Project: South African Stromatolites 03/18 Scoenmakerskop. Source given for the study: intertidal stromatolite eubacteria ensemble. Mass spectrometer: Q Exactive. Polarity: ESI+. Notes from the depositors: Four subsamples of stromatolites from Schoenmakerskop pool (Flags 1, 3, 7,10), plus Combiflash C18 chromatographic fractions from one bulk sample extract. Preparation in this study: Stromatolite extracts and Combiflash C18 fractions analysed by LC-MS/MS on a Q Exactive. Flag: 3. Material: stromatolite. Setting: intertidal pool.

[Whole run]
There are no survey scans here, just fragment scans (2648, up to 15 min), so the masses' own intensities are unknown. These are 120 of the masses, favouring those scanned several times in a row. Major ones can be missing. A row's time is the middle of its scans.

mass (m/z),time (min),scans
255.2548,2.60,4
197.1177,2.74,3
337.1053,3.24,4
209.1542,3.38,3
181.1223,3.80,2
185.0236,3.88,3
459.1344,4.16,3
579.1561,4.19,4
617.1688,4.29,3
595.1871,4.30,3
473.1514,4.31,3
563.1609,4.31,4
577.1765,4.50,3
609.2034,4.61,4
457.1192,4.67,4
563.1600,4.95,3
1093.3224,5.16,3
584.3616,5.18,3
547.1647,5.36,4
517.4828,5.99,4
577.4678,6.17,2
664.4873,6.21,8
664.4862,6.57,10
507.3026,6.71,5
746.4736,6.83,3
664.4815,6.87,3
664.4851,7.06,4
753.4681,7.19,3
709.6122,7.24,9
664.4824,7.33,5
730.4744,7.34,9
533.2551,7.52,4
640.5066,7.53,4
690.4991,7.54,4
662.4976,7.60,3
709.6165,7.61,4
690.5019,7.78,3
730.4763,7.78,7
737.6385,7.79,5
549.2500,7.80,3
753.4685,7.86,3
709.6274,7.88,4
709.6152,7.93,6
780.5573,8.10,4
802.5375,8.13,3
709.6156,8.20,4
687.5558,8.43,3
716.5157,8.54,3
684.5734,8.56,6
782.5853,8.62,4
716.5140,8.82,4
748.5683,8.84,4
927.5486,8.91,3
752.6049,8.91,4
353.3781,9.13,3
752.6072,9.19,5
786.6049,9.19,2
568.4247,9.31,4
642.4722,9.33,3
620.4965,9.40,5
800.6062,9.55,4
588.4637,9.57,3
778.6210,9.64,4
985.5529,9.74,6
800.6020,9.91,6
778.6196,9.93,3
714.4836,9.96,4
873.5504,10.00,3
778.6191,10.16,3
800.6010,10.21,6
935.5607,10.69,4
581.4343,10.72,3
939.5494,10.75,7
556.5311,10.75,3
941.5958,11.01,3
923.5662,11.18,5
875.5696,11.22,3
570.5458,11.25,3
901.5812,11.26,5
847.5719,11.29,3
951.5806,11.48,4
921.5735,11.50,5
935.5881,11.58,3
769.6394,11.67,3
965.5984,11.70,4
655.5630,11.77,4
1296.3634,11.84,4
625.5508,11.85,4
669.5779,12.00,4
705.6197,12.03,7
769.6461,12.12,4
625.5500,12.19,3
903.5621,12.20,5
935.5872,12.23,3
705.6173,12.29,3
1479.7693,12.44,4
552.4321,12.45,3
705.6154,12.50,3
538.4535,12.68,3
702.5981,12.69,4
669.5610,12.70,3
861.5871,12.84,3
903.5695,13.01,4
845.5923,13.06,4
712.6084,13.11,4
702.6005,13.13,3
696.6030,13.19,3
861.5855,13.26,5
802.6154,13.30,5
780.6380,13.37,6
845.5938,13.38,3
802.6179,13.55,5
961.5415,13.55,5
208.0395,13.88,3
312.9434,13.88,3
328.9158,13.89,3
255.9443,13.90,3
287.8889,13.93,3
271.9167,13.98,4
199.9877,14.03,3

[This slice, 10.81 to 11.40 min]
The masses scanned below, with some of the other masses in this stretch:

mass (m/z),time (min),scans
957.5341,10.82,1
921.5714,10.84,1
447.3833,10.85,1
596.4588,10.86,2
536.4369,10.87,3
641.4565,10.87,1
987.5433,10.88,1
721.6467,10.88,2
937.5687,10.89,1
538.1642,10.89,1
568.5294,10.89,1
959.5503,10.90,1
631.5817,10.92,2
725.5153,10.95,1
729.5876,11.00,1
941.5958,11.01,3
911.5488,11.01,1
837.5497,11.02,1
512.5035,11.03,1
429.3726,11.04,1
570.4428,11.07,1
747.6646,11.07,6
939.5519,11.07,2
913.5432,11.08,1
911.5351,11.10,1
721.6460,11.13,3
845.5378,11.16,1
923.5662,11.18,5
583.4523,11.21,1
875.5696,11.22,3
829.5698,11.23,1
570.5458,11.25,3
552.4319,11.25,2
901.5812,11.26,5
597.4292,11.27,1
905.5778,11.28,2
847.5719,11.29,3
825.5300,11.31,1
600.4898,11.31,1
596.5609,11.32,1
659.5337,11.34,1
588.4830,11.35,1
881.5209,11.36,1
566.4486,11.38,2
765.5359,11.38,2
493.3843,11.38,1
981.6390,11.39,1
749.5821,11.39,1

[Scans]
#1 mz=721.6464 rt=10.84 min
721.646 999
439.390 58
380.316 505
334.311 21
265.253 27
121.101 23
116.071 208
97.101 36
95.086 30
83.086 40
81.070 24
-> Low-mass fragments fit 116.071 C5H10NO2+, 97.101 C7H13+, 95.086 C7H11+, 83.086 C6H11+. Ranked ion formulas (unconfirmed): C44H85N2O5+ 0.19. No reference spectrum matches.

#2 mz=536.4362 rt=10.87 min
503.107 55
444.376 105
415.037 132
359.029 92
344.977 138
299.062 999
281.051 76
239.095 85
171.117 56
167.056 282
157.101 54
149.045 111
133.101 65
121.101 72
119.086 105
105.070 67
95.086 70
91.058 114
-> Reads as siloxane background ion.

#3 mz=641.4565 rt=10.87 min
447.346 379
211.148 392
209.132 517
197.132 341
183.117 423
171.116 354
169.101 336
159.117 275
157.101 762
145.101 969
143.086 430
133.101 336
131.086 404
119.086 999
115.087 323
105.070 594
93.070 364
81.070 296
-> Best ion formula, uncertain: C43H61O4+.
Peak formulas, by exact mass: m/z 81.070 C6H9+; m/z 93.070 C7H9+; m/z 105.070 C8H9+; m/z 119.086 C9H11+; m/z 131.086 C10H11+; m/z 133.101 C10H13+; m/z 143.086 C11H11+; m/z 145.101 C11H13+; m/z 157.101 C12H13+; m/z 159.117 C12H15+; m/z 169.101 C13H13+; m/z 171.116 C13H15+; m/z 183.117 C14H15+; m/z 197.132 C15H17+; m/z 209.132 C16H17+; m/z 211.148 C16H19+; m/z 447.346 C28H47O4+

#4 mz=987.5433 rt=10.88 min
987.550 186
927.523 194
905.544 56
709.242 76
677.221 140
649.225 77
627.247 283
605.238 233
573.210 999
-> Best ion formula, uncertain: C56H76N4NaO10+. Another ion of the same compound would help confirm this.
Peak formulas, by exact mass: m/z 649.225 C34H34N4NaO8+; m/z 677.221 C35H34N4NaO9+; m/z 927.523 C54H72N4NaO8+ (C2H4O2 lost); m/z 987.550 C56H76N4NaO10+ precursor

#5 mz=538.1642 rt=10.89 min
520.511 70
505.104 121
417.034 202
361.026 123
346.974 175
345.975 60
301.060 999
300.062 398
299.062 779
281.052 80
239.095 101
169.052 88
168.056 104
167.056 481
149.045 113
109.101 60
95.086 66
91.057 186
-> Low-mass fragments fit 109.101 C8H13+, 95.086 C7H11+. Formula: undetermined. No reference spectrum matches.

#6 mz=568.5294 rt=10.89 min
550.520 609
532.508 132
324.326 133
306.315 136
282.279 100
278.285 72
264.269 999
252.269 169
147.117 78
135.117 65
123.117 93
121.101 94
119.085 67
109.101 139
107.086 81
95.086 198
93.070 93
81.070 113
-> Likely formula C35H69NO4 ([M+H]+, ion C35H70NO4+).
Peak formulas, by exact mass: m/z 81.070 C6H9+; m/z 93.070 C7H9+; m/z 95.086 C7H11+; m/z 107.086 C8H11+; m/z 109.101 C8H13+; m/z 119.085 C9H11+; m/z 121.101 C9H13+; m/z 123.117 C9H15+; m/z 135.117 C10H15+; m/z 147.117 C11H15+; m/z 252.269 C17H34N+; m/z 264.269 C18H34N+; m/z 278.285 C19H36N+; m/z 282.279 C18H36NO+; m/z 306.315 C21H40N+; m/z 324.326 C21H42NO+; m/z 532.508 C35H66NO2+ (2 H2O lost); m/z 550.520 C35H68NO3+ (H2O lost)

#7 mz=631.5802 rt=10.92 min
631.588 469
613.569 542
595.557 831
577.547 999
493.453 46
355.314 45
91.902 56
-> Formula only (level 4): C38H79O4P, [M+H]+.
Peak formulas, by exact mass: m/z 613.569 C38H78O3P+ (H2O lost)

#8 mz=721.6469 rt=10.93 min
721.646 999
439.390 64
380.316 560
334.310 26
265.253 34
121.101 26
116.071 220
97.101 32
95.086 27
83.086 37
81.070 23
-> Low-mass fragments fit 116.071 C5H10NO2+, 97.101 C7H13+, 83.086 C6H11+. Ranked ion formulas (unconfirmed): C44H85N2O5+ 0.12. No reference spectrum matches.

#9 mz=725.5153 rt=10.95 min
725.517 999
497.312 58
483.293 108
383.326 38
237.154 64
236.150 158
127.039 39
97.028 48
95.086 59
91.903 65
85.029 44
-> Low-mass fragments fit 95.086 C7H11+, 85.029 C4H5O2+. Formula: undetermined. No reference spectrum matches.

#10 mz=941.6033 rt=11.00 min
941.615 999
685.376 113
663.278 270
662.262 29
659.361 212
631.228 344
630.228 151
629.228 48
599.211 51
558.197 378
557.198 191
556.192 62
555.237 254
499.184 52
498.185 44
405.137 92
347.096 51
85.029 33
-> Low-mass fragments fit 85.029 C4H5O2+. Formula: undetermined. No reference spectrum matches.

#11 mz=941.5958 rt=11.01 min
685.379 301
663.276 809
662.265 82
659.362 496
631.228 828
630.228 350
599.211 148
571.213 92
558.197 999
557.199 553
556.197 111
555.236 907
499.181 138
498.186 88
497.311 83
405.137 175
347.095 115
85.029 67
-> Low-mass fragments fit 85.029 C4H5O2+. Formula: undetermined. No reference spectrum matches.

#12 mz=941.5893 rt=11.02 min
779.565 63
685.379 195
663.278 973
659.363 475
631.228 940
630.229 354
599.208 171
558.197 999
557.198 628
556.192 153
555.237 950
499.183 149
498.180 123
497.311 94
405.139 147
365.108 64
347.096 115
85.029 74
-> Low-mass fragments fit 85.029 C4H5O2+. Formula: undetermined. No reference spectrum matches.

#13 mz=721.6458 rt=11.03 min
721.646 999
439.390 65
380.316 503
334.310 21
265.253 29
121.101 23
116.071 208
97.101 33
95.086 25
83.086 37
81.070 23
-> Low-mass fragments fit 116.071 C5H10NO2+, 97.101 C7H13+, 83.086 C6H11+. Ranked ion formulas (unconfirmed): C44H85N2O5+ 0.16. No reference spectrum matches.

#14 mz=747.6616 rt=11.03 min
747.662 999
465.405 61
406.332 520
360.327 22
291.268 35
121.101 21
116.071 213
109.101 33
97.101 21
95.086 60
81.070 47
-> Low-mass fragments fit 116.071 C5H10NO2+, 109.101 C8H13+, 95.086 C7H11+, 81.070 C6H9+. Ranked ion formulas (unconfirmed): C46H87N2O5+ 0.18. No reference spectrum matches.

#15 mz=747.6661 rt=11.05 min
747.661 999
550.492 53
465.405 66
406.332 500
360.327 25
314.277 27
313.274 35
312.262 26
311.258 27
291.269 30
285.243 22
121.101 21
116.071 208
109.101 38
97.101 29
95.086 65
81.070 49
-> Low-mass fragments fit 116.071 C5H10NO2+, 109.101 C8H13+, 97.101 C7H13+, 95.086 C7H11+, 81.070 C6H9+. Formula: undetermined. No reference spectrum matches.

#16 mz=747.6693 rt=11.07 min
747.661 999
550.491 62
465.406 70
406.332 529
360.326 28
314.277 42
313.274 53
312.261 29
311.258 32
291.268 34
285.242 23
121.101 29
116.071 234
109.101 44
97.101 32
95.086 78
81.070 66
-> Low-mass fragments fit 121.101 C9H13+, 116.071 C5H10NO2+, 109.101 C8H13+, 97.101 C7H13+, 95.086 C7H11+, 81.070 C6H9+. Formula: undetermined. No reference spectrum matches.

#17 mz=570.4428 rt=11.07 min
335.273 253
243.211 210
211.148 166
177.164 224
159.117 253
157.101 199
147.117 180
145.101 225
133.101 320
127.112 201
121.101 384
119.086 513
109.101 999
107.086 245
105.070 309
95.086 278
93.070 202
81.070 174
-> Tentatively Zeaxanthin, CC(C=CC=C(C)C=CC1=C(C)CC(O)CC1(C)C)=CC=CC=C(C)C=CC=C(C)C=CC1=C(C)CC(O)CC1(C)C or a related isomer (C40H56O2, [M+H]+). The selected precursor is its M+1 isotope peak.

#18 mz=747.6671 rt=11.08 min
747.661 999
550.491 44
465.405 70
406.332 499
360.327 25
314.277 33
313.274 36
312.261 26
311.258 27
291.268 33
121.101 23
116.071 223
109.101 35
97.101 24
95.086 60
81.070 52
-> Low-mass fragments fit 116.071 C5H10NO2+, 109.101 C8H13+, 95.086 C7H11+, 81.070 C6H9+. Formula: undetermined. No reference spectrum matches.

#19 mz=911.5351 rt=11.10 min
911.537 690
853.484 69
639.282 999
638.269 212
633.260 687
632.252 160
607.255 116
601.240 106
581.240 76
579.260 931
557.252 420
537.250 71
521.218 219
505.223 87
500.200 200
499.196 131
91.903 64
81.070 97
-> Best ion formula, uncertain: C54H72N4NaO7+. A better scan would help confirm this.
Peak formulas, by exact mass: m/z 81.070 C6H9+; m/z 601.240 C34H34N4NaO5+; m/z 853.484 C51H66N4NaO6+ (C3H6O lost); m/z 911.537 C54H72N4NaO7+ precursor

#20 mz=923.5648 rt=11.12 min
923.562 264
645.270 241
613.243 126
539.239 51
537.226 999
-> Likely formula C56H76N4O6 ([M+Na]+, ion C56H76N4NaO6+). Class: Tetrapyrroles and derivatives. Another ion of the same compound would help confirm this.
Peak formulas, by exact mass: m/z 539.239 C32H36NaO6+; m/z 613.243 C35H34N4NaO5+; m/z 923.562 C56H76N4NaO6+ precursor

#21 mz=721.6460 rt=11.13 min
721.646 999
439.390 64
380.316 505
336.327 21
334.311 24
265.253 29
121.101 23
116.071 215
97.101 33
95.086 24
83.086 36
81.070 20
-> Low-mass fragments fit 116.071 C5H10NO2+, 97.101 C7H13+, 83.086 C6H11+. Ranked ion formulas (unconfirmed): C44H85N2O5+ 0.15. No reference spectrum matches.

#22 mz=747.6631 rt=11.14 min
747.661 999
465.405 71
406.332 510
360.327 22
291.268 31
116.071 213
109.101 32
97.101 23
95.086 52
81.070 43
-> Low-mass fragments fit 116.071 C5H10NO2+, 109.101 C8H13+, 95.086 C7H11+, 81.070 C6H9+. Ranked ion formulas (unconfirmed): C46H87N2O5+ 0.08. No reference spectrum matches.

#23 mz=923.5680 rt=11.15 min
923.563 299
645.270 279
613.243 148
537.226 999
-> Likely formula C56H76N4O6 ([M+Na]+, ion C56H76N4NaO6+). Class: Tetrapyrroles and derivatives. Another ion of the same compound would help confirm this.
Peak formulas, by exact mass: m/z 613.243 C35H34N4NaO5+; m/z 923.563 C56H76N4NaO6+ precursor

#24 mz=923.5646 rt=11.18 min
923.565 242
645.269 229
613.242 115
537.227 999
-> Likely formula C56H76N4O6 ([M+Na]+, ion C56H76N4NaO6+). Class: Tetrapyrroles and derivatives. Another ion of the same compound would help confirm this.
Peak formulas, by exact mass: m/z 613.242 C35H34N4NaO5+; m/z 923.565 C56H76N4NaO6+ precursor

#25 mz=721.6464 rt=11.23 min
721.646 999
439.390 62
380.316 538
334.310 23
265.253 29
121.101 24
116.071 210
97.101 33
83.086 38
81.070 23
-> Low-mass fragments fit 116.071 C5H10NO2+, 97.101 C7H13+, 83.086 C6H11+. Ranked ion formulas (unconfirmed): C44H85N2O5+ 0.19. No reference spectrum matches.

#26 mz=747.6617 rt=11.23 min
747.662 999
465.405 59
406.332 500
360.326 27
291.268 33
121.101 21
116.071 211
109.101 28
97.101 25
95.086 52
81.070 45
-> Low-mass fragments fit 116.071 C5H10NO2+, 109.101 C8H13+, 95.086 C7H11+, 81.070 C6H9+. Ranked ion formulas (unconfirmed): C46H87N2O5+ 0.10. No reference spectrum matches.

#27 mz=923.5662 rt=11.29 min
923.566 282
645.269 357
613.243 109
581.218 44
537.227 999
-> Likely formula C56H76N4O6 ([M+Na]+, ion C56H76N4NaO6+). Class: Tetrapyrroles and derivatives. Another ion of the same compound would help confirm this.
Peak formulas, by exact mass: m/z 581.218 C34H30N4NaO4+; m/z 613.243 C35H34N4NaO5+; m/z 923.566 C56H76N4NaO6+ precursor

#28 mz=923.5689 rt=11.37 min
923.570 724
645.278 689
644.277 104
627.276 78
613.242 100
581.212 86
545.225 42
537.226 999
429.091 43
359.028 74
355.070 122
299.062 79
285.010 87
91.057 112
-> Likely formula C56H76N4O6 ([M+Na]+, ion C56H76N4NaO6+). Class: Tetrapyrroles and derivatives. Another ion of the same compound would help confirm this.
Peak formulas, by exact mass: m/z 613.242 C35H34N4NaO5+; m/z 645.278 C37H40N3NaO6+•; m/z 923.570 C56H76N4NaO6+ precursor

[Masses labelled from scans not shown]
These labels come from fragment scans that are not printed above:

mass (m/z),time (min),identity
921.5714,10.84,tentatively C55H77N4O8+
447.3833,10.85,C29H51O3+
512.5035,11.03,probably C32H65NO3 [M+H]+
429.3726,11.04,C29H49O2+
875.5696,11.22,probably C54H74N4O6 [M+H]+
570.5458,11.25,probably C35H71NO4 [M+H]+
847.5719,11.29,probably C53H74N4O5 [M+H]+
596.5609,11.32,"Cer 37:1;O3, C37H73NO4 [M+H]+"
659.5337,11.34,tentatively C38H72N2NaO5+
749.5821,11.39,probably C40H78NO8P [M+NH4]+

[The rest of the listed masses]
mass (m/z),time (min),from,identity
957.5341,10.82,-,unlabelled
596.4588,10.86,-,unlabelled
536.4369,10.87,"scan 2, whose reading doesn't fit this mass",unlabelled
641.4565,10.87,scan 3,tentatively C43H61O4+
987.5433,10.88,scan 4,tentatively C56H76N4NaO10+
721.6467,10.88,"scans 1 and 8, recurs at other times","unlabelled (perhaps background, or a peak's tail)"
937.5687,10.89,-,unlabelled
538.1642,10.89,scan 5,unlabelled
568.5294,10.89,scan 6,probably C35H69NO4 [M+H]+
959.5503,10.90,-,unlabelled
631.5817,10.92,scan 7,probably C38H79O4P [M+H]+
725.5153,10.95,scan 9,unlabelled
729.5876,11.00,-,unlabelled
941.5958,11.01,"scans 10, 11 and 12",unlabelled
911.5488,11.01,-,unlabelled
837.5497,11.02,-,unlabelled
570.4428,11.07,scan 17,perhaps an isotope peak of C40H57O2+
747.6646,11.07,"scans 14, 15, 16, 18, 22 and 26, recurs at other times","unlabelled (perhaps background, or a peak's tail)"
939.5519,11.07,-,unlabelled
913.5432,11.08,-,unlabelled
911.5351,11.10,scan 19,tentatively C54H72N4NaO7+
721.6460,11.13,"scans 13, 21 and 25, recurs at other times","unlabelled (perhaps background, or a peak's tail)"
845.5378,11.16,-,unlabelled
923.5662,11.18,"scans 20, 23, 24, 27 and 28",probably C56H76N4O6 [M+Na]+
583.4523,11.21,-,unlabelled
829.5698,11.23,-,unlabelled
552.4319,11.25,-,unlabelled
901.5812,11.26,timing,probably [M+H]+ of the molecule that gives 923.5662 (C56H76N4O6)
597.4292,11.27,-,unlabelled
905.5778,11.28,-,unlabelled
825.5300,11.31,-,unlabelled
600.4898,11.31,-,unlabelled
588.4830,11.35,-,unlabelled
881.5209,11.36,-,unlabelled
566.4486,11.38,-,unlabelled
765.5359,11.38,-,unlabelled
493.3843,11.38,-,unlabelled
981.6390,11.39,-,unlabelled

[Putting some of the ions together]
- At 11.18 min, 2 masses probably come from one molecule, C56H76N4O6: 923.5662 [M+Na]+ and 901.5812 [M+H]+.